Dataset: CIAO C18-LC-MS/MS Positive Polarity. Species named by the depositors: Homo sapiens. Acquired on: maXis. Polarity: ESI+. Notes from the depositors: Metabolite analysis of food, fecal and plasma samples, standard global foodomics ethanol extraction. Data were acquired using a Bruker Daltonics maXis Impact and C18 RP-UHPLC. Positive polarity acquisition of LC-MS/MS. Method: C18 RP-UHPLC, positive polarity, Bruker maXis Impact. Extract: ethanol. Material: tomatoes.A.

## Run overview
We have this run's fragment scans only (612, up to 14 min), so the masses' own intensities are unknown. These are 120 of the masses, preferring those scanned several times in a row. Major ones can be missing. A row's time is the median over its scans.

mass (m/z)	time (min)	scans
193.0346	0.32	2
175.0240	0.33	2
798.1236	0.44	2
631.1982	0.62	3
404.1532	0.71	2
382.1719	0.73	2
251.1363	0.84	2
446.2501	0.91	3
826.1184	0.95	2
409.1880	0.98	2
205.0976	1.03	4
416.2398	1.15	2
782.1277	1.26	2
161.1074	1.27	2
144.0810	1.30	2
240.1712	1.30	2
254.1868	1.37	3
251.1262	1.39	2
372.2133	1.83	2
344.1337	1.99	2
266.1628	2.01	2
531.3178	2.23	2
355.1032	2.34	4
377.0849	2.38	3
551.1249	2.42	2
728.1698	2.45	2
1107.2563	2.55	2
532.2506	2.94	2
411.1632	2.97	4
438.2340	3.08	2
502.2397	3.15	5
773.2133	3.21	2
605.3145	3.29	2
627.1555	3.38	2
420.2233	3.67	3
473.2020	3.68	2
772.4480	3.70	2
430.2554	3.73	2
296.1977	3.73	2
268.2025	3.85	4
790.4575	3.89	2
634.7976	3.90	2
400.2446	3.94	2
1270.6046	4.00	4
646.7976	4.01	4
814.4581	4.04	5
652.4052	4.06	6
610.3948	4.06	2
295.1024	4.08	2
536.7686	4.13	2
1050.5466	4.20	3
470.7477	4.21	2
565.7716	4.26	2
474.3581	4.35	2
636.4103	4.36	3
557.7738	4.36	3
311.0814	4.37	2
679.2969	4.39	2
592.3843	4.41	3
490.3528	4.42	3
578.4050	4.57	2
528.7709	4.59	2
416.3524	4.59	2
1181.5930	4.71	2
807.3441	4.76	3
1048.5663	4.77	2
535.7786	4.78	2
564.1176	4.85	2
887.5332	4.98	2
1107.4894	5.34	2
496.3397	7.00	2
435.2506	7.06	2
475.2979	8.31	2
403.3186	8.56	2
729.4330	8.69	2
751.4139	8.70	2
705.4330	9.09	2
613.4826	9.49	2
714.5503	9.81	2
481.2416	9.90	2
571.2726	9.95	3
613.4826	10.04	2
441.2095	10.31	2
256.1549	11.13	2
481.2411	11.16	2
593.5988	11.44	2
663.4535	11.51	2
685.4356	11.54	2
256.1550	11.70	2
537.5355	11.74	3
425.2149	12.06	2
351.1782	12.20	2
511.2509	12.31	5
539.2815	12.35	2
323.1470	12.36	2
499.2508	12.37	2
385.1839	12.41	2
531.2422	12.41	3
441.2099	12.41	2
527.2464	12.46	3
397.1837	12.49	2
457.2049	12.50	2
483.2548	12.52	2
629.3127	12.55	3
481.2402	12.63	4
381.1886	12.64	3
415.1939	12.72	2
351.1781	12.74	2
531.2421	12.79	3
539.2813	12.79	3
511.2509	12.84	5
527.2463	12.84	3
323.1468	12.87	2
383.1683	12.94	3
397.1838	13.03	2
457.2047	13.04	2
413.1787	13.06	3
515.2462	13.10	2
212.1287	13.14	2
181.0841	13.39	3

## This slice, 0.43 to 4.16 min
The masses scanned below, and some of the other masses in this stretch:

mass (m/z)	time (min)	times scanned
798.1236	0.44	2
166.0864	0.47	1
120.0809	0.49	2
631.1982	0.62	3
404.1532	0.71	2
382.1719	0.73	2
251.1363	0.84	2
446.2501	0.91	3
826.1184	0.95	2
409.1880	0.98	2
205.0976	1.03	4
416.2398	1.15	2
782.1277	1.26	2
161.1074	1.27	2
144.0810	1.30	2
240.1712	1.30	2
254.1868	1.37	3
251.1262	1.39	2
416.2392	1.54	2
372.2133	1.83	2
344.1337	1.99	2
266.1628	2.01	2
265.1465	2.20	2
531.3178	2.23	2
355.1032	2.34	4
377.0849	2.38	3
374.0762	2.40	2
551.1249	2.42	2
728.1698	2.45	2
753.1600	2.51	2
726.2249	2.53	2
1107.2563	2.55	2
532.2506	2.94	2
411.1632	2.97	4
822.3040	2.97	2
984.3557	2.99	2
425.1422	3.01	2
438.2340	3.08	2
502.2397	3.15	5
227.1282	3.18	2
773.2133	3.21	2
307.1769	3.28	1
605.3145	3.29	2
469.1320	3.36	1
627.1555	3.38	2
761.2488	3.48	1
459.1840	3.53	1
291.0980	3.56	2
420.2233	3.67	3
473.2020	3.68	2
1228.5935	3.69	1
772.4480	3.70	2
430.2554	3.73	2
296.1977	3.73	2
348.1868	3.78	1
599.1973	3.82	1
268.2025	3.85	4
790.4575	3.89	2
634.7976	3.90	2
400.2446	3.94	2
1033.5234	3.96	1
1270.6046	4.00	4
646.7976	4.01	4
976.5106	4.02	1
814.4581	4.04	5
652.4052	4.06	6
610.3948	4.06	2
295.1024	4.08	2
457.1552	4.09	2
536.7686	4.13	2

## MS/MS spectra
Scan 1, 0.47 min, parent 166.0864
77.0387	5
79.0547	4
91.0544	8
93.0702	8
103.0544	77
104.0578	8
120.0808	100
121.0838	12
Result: Putatively Phenylalanine (C9H11NO2, [M+H]+): NC(Cc1ccccc1)C(=O)O. Compound class: Carboxylic acids and derivatives.
Peaks: 120.0808: C8H10N+ phenylalanine immonium; 103.0544: C8H7+ (loss of CH5NO2); 93.0702: C7H9+ (loss of C2H3NO2); 91.0544: C7H7+ benzyl/tropylium; 79.0547: C6H7+ (loss of C3H5NO2)

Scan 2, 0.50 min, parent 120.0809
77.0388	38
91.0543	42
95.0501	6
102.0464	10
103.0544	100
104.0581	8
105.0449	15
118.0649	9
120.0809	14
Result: Ion formula C8H10N+; adduct and structure open. Confidence 1.00.
Peaks: 120.0809: C8H10N+ (precursor); 103.0544: C8H7+ (loss of NH3); 102.0464: C8H6+•; 91.0543: C7H7+ (loss of CH3N); 77.0388: C6H5+ (loss of C2H5N)

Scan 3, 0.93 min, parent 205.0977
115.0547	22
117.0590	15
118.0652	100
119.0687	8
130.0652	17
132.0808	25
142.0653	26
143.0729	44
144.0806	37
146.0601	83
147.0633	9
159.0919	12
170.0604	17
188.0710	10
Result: Tryptophan, C11H12N2O2, [M+H]+, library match (level 2). SMILES NC(Cc1c[nH]c2ccccc12)C(=O)O.
Peaks: 188.0710: C11H10NO2+ (loss of NH3); 170.0604: C11H8NO+ (loss of H2O + NH3); 159.0919: C10H11N2+ tryptophan immonium; 146.0601: C9H8NO+ (loss of C2H5NO); 144.0806: C10H10N+ (loss of CH3NO2); 143.0729: C10H9N+•; 142.0653: C10H8N+ (loss of CH5NO2); 132.0808: C9H10N+ (loss of C2H3NO2); 130.0652: C9H8N+ indolylmethyl (quinolinium); 118.0652: C8H8N+ (loss of C3H5NO2); 115.0547: C9H7+ (loss of C2H6N2O2)

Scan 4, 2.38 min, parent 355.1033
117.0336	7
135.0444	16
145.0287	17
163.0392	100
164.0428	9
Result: Chlorogenic Acid, C16H18O9, [M+H]+, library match (level 2). SMILES O=C(C=Cc1ccc(O)c(O)c1)OC1CC(O)(C(=O)O)CC(O)C1O Ambiguous: Cryptochlorogenic acid (O=C(C=Cc1ccc(O)c(O)c1)OC1C(O)CC(O)(C(=O)O)CC1O) fits too.
Peaks: 163.0392: C9H7O3+ (loss of C7H12O6); 145.0287: C9H5O2+; 135.0444: C8H7O2+; 117.0336: C8H5O+

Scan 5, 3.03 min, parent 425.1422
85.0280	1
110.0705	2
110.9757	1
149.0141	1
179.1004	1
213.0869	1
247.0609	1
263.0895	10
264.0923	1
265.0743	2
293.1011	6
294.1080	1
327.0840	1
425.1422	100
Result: Tentative composition C18H26NaO10+. Confidence 0.76.
Peaks: 425.1422: C18H26NaO10+ (precursor); 263.0895: C12H16NaO5+ (loss of C6H10O5); 85.0280: C4H5O2+

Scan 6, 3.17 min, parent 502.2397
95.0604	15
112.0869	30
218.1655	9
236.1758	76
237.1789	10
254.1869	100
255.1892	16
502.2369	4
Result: Tentative composition C22H36N3O10+. Confidence 0.50.
Peaks: 502.2369: C22H36N3O10+ (precursor); 254.1869: C13H24N3O2+; 236.1758: C13H22N3O+; 218.1655: C13H20N3+; 112.0869: C5H10N3+; 95.0604: C5H7N2+

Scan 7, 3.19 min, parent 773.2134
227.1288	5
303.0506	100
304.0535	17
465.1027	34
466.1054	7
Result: [M+H]+ of C33H40O21; a weak lead is CC1OC(OCC2OC(Oc3cc(O)c4c(=O)c(OC5OC(CO)C(O)C(O)C5O)c(-c5ccc(O)c(O)c5)oc4c3)C(O)C(O)C2O)C(O)C(O)C1O or something close to it. Confidence 0.53. Likely class: Flavonoids.
Peaks: 465.1027: C21H21O12+; 303.0506: C15H11O7+; 227.1288: C12H19O4+

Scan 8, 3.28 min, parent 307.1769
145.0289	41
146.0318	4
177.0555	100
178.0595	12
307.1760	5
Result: [M+H]+ of C15H22N4O3, probably Feruloyl agmatine, COc1cc(C=CC(=O)NCCCCNC(=N)N)ccc1O. Confidence 0.86. Likely class: Cinnamic acids and derivatives.
Structure candidates for C15H22N4O3 [M+H]+, most likely first: Feruloyl agmatine, COc1cc(C=CC(=O)NCCCCNC(=N)N)ccc1O (86%); none of these (14%)
Peaks: 307.1760: C15H23N4O3+ (precursor); 177.0555: C10H9O3+ feruloyl acylium; 145.0289: C9H5O2+ (loss of C6H18N4O)

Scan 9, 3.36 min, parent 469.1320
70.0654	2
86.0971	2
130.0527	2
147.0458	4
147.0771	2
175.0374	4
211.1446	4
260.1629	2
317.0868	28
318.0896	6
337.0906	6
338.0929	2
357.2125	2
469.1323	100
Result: Likely Gaultherin, COC(=O)c1ccccc1OC1OC(COC2OCC(O)C(O)C2O)C(O)C(O)C1O or a close isomer (C19H26O12, [M+Na]+). Confidence 0.71.
Peaks: 469.1323: C19H26NaO12+ (precursor); 337.0906: C14H18NaO8+ (loss of C5H8O4); 317.0868: C13H17O9+ (loss of C6H9NaO3); 175.0374: C8H8NaO3+

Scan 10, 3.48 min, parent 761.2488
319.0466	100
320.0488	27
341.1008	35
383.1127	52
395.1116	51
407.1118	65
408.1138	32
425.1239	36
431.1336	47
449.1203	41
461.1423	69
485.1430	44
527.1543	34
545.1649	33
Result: Ion C33H45O20+, likely [M+H]+ of C33H44O20; structure open.

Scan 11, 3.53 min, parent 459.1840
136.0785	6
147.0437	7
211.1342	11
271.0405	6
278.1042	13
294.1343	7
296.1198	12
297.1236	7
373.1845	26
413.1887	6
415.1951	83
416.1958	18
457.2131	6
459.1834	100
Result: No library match. Formula: undetermined. Neutral losses: CO2 to 415.1951, C3H2O3 to 373.1845.

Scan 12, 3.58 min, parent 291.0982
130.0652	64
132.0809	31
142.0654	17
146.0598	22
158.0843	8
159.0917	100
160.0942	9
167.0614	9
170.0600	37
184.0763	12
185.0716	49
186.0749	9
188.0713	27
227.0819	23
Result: Tentatively Malonyltryptophan, O=C(O)CC(=O)NC(Cc1c[nH]c2ccccc12)C(=O)O (C14H14N2O5, [M+H]+). Confidence 0.66. Likely class: Carboxylic acids and derivatives.
Structure candidates for C14H14N2O5 [M+H]+, most likely first: Malonyltryptophan, O=C(O)CC(=O)NC(Cc1c[nH]c2ccccc12)C(=O)O (66%); none of these (34%)
Peaks: 227.0819: C13H11N2O2+ (loss of CH2O2 + H2O); 188.0713: C11H10NO2+ (loss of C3H5NO3); 185.0716: C11H9N2O+ (loss of C3H6O4); 184.0763: C12H10NO+ (loss of C2H5NO4); 170.0600: C11H8NO+ (loss of C3H7NO4); 167.0614: C11H7N2+ (loss of C3H8O5); 159.0917: C10H11N2+ (loss of C4H4O5); 146.0598: C9H8NO+ (loss of C5H7NO4); 142.0654: C10H8N+ (loss of C4H7NO5); 132.0809: C9H10N+ (loss of C5H5NO5); 130.0652: C9H8N+ (loss of C5H7NO5)

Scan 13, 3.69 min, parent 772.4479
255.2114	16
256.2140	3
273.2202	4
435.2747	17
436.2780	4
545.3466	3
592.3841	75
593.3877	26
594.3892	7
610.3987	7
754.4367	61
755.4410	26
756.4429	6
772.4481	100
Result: Ion C39H66NO14+, likely [M+H]+ of C39H65NO14; structure open. Confidence 0.84. Likely class: Steroids and steroid derivatives.
Peaks: 772.4481: C39H66NO14+ (precursor); 754.4367: C39H64NO13+ (loss of H2O); 592.3841: C33H54NO8+ (loss of C6H12O6); 545.3466: C32H49O7+; 435.2747: C25H39O6+; 255.2114: C19H27+

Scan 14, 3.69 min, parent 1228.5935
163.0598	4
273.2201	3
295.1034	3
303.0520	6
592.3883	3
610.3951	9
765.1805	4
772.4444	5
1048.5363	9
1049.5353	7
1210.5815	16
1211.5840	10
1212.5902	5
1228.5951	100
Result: Ion C56H94NO28+, likely [M+H]+ of C56H93NO28; structure open. Confidence 0.85. Likely class: Steroids and steroid derivatives.
Structure candidates for C56H93NO28 [M+H]+, most likely first: CC1C2NCC(COC3OC(CO)C(O)C(O)C3O)CC2(O)OC2CC3C4CCC5CC(OC6OC(CO)C(OC7OC(CO)C(O)C(OC8OCC(O)C(O)C8O)C7OC7OC(CO)C(O)C(O)C7O)C(O)C6O)CCC5(C)C4CCC3(C)C21 (7%); CC1C2C(CC3C4CCC5CC(OC6OC(CO)C(OC7OC(CO)C(O)C(OC8OCC(O)C(O)C8O)C7OC7OC(CO)C(O)C(O)C7O)C(O)C6O)CCC5(C)C4CCC32C)OC12NCC(COC1OC(CO)C(O)C(O)C1O)CC2O (in silico) (3%); none of these (90%)
Peaks: 1228.5951: C56H94NO28+ (precursor); 1210.5815: C56H92NO27+ (loss of H2O); 765.1805: C23H41O28+; 295.1034: C11H19O9+; 163.0598: C6H11O5+

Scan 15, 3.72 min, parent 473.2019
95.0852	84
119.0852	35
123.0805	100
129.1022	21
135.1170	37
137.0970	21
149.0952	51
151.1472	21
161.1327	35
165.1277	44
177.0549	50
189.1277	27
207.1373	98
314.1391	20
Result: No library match. Formula: undetermined. Neutral losses: C12H20O10 to 149.0952. Fragments with one fitting formula: 165.1277 C11H17O+, 161.1327 C12H17+, 135.1170 C10H15+, 129.1022 C6H13N2O+, 123.0805 C8H11O+, 119.0852 C9H11+, 95.0852 C7H11+.

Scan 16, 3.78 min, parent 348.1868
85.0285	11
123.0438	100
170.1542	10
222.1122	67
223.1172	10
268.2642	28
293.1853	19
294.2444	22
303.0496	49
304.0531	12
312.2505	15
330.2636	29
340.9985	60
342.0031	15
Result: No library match. Formula: undetermined. Fragments with one fitting formula: 85.0285 C4H5O2+.

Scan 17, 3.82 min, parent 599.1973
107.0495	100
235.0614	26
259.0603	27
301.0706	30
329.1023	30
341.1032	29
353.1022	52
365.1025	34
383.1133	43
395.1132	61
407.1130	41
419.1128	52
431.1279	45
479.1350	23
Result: [M+H]+ of C27H34O15, probably Phloretin + C-Hex, C-Hex, O=C(CCc1ccc(O)cc1)c1c(O)c(C2OC(CO)C(O)C(O)C2O)c(O)c(C2OC(CO)C(O)C(O)C2O)c1O. Confidence 0.76. Likely class: Linear 1,3-diarylpropanoids.
Structure candidates for C27H34O15 [M+H]+, most likely first: Phloretin + C-Hex, C-Hex, O=C(CCc1ccc(O)cc1)c1c(O)c(C2OC(CO)C(O)C(O)C2O)c(O)c(C2OC(CO)C(O)C(O)C2O)c1O (76%); O=C(CCc1cc(C2OC(CO)C(O)C(O)C2O)c(O)c(C2OC(CO)C(O)C(O)C2O)c1)c1c(O)cc(O)cc1O (4%); none of these (20%)
Peaks: 479.1350: C26H23O9+; 419.1128: C24H19O7+; 341.1032: C19H17O6+; 329.1023: C18H17O6+; 301.0706: C16H13O6+; 259.0603: C14H11O5+; 107.0495: C7H7O+ hydroxybenzyl

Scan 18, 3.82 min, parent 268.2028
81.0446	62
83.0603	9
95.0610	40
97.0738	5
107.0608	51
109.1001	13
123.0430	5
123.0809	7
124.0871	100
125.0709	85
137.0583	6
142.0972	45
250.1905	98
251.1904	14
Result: Tentatively CCCCCCCC(=O)NC(CO)Cc1cnc[nH]1 (C14H25N3O2, [M+H]+). Confidence 0.64. Likely class: Fatty Acyls.
Structure candidates for C14H25N3O2 [M+H]+, most likely first: CCCCCCCC(=O)NC(CO)Cc1cnc[nH]1 (64%); none of these (36%)
Peaks: 250.1905: C14H24N3O+ (loss of H2O); 142.0972: C6H12N3O+ (loss of C8H14O); 125.0709: C6H9N2O+ (loss of C8H17NO); 124.0871: C6H10N3+ (loss of C8H16O2); 123.0809: C8H11O+ (loss of C6H15N3O); 107.0608: C6H7N2+ (loss of C8H19NO2); 95.0610: C5H7N2+ (loss of C9H19NO2); 83.0603: C4H7N2+ (loss of C10H19NO2); 81.0446: C4H5N2+ (loss of C10H21NO2)

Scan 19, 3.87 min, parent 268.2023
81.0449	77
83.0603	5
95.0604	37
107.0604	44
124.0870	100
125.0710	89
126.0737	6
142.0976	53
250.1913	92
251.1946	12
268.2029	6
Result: Tentatively CCCCCCCC(=O)NC(CO)Cc1cnc[nH]1 (C14H25N3O2, [M+H]+). Confidence 0.64. Likely class: Fatty Acyls.
Structure candidates for C14H25N3O2 [M+H]+, most likely first: CCCCCCCC(=O)NC(CO)Cc1cnc[nH]1 (64%); none of these (36%)
Peaks: 268.2029: C14H26N3O2+ (precursor); 250.1913: C14H24N3O+ (loss of H2O); 142.0976: C6H12N3O+ (loss of C8H14O); 125.0710: C6H9N2O+ (loss of C8H17NO); 124.0870: C6H10N3+ (loss of C8H16O2); 107.0604: C6H7N2+ (loss of C8H19NO2); 95.0604: C5H7N2+ (loss of C9H19NO2); 83.0603: C4H7N2+ (loss of C10H19NO2); 81.0449: C4H5N2+ (loss of C10H21NO2)

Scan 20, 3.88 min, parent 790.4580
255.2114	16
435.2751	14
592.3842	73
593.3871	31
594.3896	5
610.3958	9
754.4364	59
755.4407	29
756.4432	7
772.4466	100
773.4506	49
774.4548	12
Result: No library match. Formula: undetermined. Neutral losses: H2O to 772.4466, 2 H2O to 754.4364.

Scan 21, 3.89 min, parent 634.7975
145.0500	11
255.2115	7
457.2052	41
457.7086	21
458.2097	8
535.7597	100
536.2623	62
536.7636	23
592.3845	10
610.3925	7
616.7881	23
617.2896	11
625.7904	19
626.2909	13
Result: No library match. Formula: undetermined. Neutral losses: H2O to 616.7881.

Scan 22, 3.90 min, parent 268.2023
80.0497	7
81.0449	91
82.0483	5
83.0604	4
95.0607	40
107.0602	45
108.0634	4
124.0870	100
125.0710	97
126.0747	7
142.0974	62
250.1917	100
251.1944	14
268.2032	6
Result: Tentatively CCCCCCCC(=O)NC(CO)Cc1cnc[nH]1 (C14H25N3O2, [M+H]+). Confidence 0.64. Likely class: Fatty Acyls.
Structure candidates for C14H25N3O2 [M+H]+, most likely first: CCCCCCCC(=O)NC(CO)Cc1cnc[nH]1 (64%); none of these (36%)
Peaks: 268.2032: C14H26N3O2+ (precursor); 250.1917: C14H24N3O+ (loss of H2O); 142.0974: C6H12N3O+ (loss of C8H14O); 125.0710: C6H9N2O+ (loss of C8H17NO); 124.0870: C6H10N3+ (loss of C8H16O2); 107.0602: C6H7N2+ (loss of C8H19NO2); 95.0607: C5H7N2+ (loss of C9H19NO2); 83.0604: C4H7N2+ (loss of C10H19NO2); 81.0449: C4H5N2+ (loss of C10H21NO2); 80.0497: C5H6N+ (loss of C9H20N2O2)

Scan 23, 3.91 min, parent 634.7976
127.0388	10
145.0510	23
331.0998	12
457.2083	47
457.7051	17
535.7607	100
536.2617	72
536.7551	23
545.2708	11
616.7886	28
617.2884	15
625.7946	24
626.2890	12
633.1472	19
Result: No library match. Formula: undetermined. Neutral losses: H2O to 616.7886. Fragments with one fitting formula: 145.0510 C7H5N4+.

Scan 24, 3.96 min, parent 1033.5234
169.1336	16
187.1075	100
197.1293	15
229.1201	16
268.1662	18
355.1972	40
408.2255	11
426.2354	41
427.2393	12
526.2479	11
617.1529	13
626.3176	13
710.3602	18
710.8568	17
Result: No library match. Formula: undetermined. Fragments with one fitting formula: 169.1336 C9H17N2O+.

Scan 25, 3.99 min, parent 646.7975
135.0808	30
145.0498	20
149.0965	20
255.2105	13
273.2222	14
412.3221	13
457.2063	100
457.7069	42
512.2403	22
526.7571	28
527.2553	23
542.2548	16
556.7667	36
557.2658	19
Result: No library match. Formula: undetermined. Fragments with one fitting formula: 149.0965 C10H13O+, 145.0498 C6H9O4+, 135.0808 C9H11O+.

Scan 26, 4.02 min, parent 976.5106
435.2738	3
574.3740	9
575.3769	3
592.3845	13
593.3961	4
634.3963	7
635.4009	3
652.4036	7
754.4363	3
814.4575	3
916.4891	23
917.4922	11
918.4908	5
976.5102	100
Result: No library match. Formula: undetermined. Neutral losses: C2H4O2 to 916.4891, C6H10O5 to 814.4575, C12H20O10 to 652.4036.

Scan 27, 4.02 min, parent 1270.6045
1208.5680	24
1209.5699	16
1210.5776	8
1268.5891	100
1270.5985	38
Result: Ion C58H94NO29+, likely [M+H]+ of C58H93NO29; structure open. The selected precursor is its M+2 isotope peak. Confidence 0.72.

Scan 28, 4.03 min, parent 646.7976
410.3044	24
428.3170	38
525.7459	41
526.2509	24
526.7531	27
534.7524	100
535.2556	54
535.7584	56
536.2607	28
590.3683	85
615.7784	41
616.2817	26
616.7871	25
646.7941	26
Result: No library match. Formula: undetermined. Neutral losses: CH2O to 616.7871.

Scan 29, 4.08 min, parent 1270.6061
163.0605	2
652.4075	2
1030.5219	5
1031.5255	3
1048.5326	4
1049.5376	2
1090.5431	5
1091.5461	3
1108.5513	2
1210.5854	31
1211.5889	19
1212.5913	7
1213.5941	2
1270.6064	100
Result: Ion C58H94NO29+, likely [M+H]+ of C58H93NO29; structure open. The selected precursor is its M+2 isotope peak. Confidence 0.73.

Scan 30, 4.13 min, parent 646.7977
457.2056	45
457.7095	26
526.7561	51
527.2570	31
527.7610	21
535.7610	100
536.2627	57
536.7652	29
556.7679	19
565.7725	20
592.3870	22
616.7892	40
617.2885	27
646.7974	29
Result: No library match. Formula: undetermined.

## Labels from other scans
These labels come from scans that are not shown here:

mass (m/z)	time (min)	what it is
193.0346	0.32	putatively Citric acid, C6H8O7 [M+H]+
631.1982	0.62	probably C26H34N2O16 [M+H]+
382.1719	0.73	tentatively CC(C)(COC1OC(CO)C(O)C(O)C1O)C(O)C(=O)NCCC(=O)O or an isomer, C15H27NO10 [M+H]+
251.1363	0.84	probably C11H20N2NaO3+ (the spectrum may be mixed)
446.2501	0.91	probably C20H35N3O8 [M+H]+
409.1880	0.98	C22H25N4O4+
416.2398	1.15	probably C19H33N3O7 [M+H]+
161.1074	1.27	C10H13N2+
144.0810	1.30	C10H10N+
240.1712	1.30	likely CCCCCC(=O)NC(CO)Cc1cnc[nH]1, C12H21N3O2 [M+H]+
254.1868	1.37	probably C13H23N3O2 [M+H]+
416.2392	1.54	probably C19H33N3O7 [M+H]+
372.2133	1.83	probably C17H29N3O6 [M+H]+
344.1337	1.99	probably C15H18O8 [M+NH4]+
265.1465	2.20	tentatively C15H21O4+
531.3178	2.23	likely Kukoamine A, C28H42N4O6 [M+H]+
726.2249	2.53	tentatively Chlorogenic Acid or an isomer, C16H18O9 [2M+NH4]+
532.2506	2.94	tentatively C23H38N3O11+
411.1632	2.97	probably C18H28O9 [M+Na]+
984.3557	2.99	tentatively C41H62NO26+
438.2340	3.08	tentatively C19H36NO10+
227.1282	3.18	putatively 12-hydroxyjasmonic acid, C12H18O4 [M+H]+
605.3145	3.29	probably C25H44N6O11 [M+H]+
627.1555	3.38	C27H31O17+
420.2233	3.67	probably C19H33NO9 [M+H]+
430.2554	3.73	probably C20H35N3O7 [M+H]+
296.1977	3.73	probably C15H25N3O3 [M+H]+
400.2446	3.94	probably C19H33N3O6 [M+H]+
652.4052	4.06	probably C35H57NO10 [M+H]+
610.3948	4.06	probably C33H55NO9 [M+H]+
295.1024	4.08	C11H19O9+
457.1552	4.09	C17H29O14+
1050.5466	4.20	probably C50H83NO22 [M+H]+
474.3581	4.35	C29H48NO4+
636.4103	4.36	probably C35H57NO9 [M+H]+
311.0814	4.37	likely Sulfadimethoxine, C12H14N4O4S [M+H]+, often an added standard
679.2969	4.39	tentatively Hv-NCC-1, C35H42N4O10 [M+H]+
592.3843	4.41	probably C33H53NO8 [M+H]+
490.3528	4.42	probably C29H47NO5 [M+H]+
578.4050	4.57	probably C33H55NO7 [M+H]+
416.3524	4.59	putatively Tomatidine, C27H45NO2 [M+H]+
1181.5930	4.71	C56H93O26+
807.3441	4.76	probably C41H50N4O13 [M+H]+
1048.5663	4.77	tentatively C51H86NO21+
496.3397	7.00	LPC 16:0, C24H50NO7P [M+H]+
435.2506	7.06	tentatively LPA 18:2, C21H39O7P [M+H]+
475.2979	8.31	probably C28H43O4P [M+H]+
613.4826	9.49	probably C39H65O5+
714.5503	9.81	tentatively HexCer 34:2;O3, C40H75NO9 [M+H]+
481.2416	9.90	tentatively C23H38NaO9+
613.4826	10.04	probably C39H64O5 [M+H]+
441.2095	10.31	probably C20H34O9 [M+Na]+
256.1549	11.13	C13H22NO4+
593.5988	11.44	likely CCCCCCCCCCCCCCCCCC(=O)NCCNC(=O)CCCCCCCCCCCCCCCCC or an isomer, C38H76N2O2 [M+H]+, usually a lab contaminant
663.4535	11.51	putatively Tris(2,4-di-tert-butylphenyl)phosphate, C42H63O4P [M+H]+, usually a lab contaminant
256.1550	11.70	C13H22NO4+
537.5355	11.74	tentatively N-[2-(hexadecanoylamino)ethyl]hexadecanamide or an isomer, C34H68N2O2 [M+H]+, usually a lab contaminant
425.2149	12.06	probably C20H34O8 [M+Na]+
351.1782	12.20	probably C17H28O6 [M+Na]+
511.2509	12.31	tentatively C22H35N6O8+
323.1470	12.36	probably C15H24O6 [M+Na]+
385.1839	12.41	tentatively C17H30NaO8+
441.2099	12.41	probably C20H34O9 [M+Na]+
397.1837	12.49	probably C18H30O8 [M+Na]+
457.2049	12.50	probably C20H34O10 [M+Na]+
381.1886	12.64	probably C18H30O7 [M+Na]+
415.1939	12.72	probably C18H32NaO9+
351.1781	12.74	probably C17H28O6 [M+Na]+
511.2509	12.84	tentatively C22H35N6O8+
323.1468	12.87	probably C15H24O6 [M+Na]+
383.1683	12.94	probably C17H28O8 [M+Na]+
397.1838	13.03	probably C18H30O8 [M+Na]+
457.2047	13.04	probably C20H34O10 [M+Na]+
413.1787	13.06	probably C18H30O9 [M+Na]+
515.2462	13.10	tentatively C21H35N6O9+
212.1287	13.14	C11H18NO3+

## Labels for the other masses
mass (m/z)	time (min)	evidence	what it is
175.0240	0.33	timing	probably [M+H-H2O]+ of the molecule that gives 193.0346 (putatively Citric acid)
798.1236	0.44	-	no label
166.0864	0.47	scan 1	putatively Phenylalanine, C9H11NO2 [M+H]+
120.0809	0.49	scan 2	C8H10N+
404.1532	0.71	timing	probably [M+Na]+ of the molecule that gives 382.1719 (C15H27NO10)
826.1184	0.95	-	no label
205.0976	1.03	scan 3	putatively Tryptophan, C11H12N2O2 [M+H]+
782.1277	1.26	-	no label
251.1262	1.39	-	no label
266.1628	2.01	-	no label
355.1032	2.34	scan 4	putatively Chlorogenic Acid or an isomer, C16H18O9 [M+H]+
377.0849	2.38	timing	probably [M+Na]+ of the molecule that gives 355.1032 (putatively Chlorogenic Acid or an isomer)
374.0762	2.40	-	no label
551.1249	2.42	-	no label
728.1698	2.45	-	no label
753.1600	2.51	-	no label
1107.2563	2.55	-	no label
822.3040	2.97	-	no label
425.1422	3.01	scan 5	tentatively C18H26NaO10+
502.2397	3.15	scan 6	tentatively C22H36N3O10+
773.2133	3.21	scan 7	tentatively CC1OC(OCC2OC(Oc3cc(O)c4c(=O)c(OC5OC(CO)C(O)C(O)C5O)c(-c5ccc(O)c(O)c5)oc4c3)C(O)C(O)C2O)C(O)C(O)C1O or an isomer, C33H40O21 [M+H]+
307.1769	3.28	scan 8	likely Feruloyl agmatine, C15H22N4O3 [M+H]+
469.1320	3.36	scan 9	likely Gaultherin or an isomer, C19H26O12 [M+Na]+
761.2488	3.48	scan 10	probably C33H44O20 [M+H]+
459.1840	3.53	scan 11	no label
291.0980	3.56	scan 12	tentatively Malonyltryptophan, C14H14N2O5 [M+H]+
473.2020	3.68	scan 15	no label
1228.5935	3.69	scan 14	probably C56H93NO28 [M+H]+
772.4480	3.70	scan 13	probably C39H65NO14 [M+H]+
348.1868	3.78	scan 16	no label
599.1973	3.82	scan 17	likely Phloretin + C-Hex, C-Hex, C27H34O15 [M+H]+
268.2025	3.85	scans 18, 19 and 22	tentatively CCCCCCCC(=O)NC(CO)Cc1cnc[nH]1, C14H25N3O2 [M+H]+
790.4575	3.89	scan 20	no label
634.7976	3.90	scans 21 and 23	no label
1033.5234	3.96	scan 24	no label
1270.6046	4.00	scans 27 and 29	perhaps an isotope peak of C58H94NO29+
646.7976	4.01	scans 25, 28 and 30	no label
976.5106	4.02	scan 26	no label
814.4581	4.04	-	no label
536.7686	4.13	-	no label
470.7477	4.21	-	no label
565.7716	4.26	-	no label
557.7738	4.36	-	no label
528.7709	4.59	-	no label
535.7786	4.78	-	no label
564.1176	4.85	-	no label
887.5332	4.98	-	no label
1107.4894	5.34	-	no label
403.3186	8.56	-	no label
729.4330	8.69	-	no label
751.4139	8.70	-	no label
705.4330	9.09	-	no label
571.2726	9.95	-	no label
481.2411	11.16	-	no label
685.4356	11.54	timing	probably [M+Na]+ of the molecule that gives 663.4535 (putatively Tris(2,4-di-tert-butylphenyl)phosphate), usually a lab contaminant
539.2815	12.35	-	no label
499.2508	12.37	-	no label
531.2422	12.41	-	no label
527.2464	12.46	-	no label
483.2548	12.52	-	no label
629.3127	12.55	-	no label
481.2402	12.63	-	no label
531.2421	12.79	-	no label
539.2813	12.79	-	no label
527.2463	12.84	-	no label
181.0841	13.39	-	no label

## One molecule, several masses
- At 0.32 min, 2 masses probably come from one molecule, putatively Citric acid (C6H8O7): 193.0346 [M+H]+ and 175.0240 [M+H-H2O]+.
- At 0.73 min, 2 masses probably come from one molecule, tentatively CC(C)(COC1OC(CO)C(O)C(O)C1O)C(O)C(=O)NCCC(=O)O or an isomer (C15H27NO10): 382.1719 [M+H]+ and 404.1532 [M+Na]+.
- At 2.34 min, 2 masses probably come from one molecule, putatively Chlorogenic Acid or an isomer (C16H18O9): 355.1032 [M+H]+ and 377.0849 [M+Na]+.
- At 11.51 min, 2 masses probably come from one molecule, putatively Tris(2,4-di-tert-butylphenyl)phosphate (C42H63O4P), usually a lab contaminant: 663.4535 [M+H]+ and 685.4356 [M+Na]+.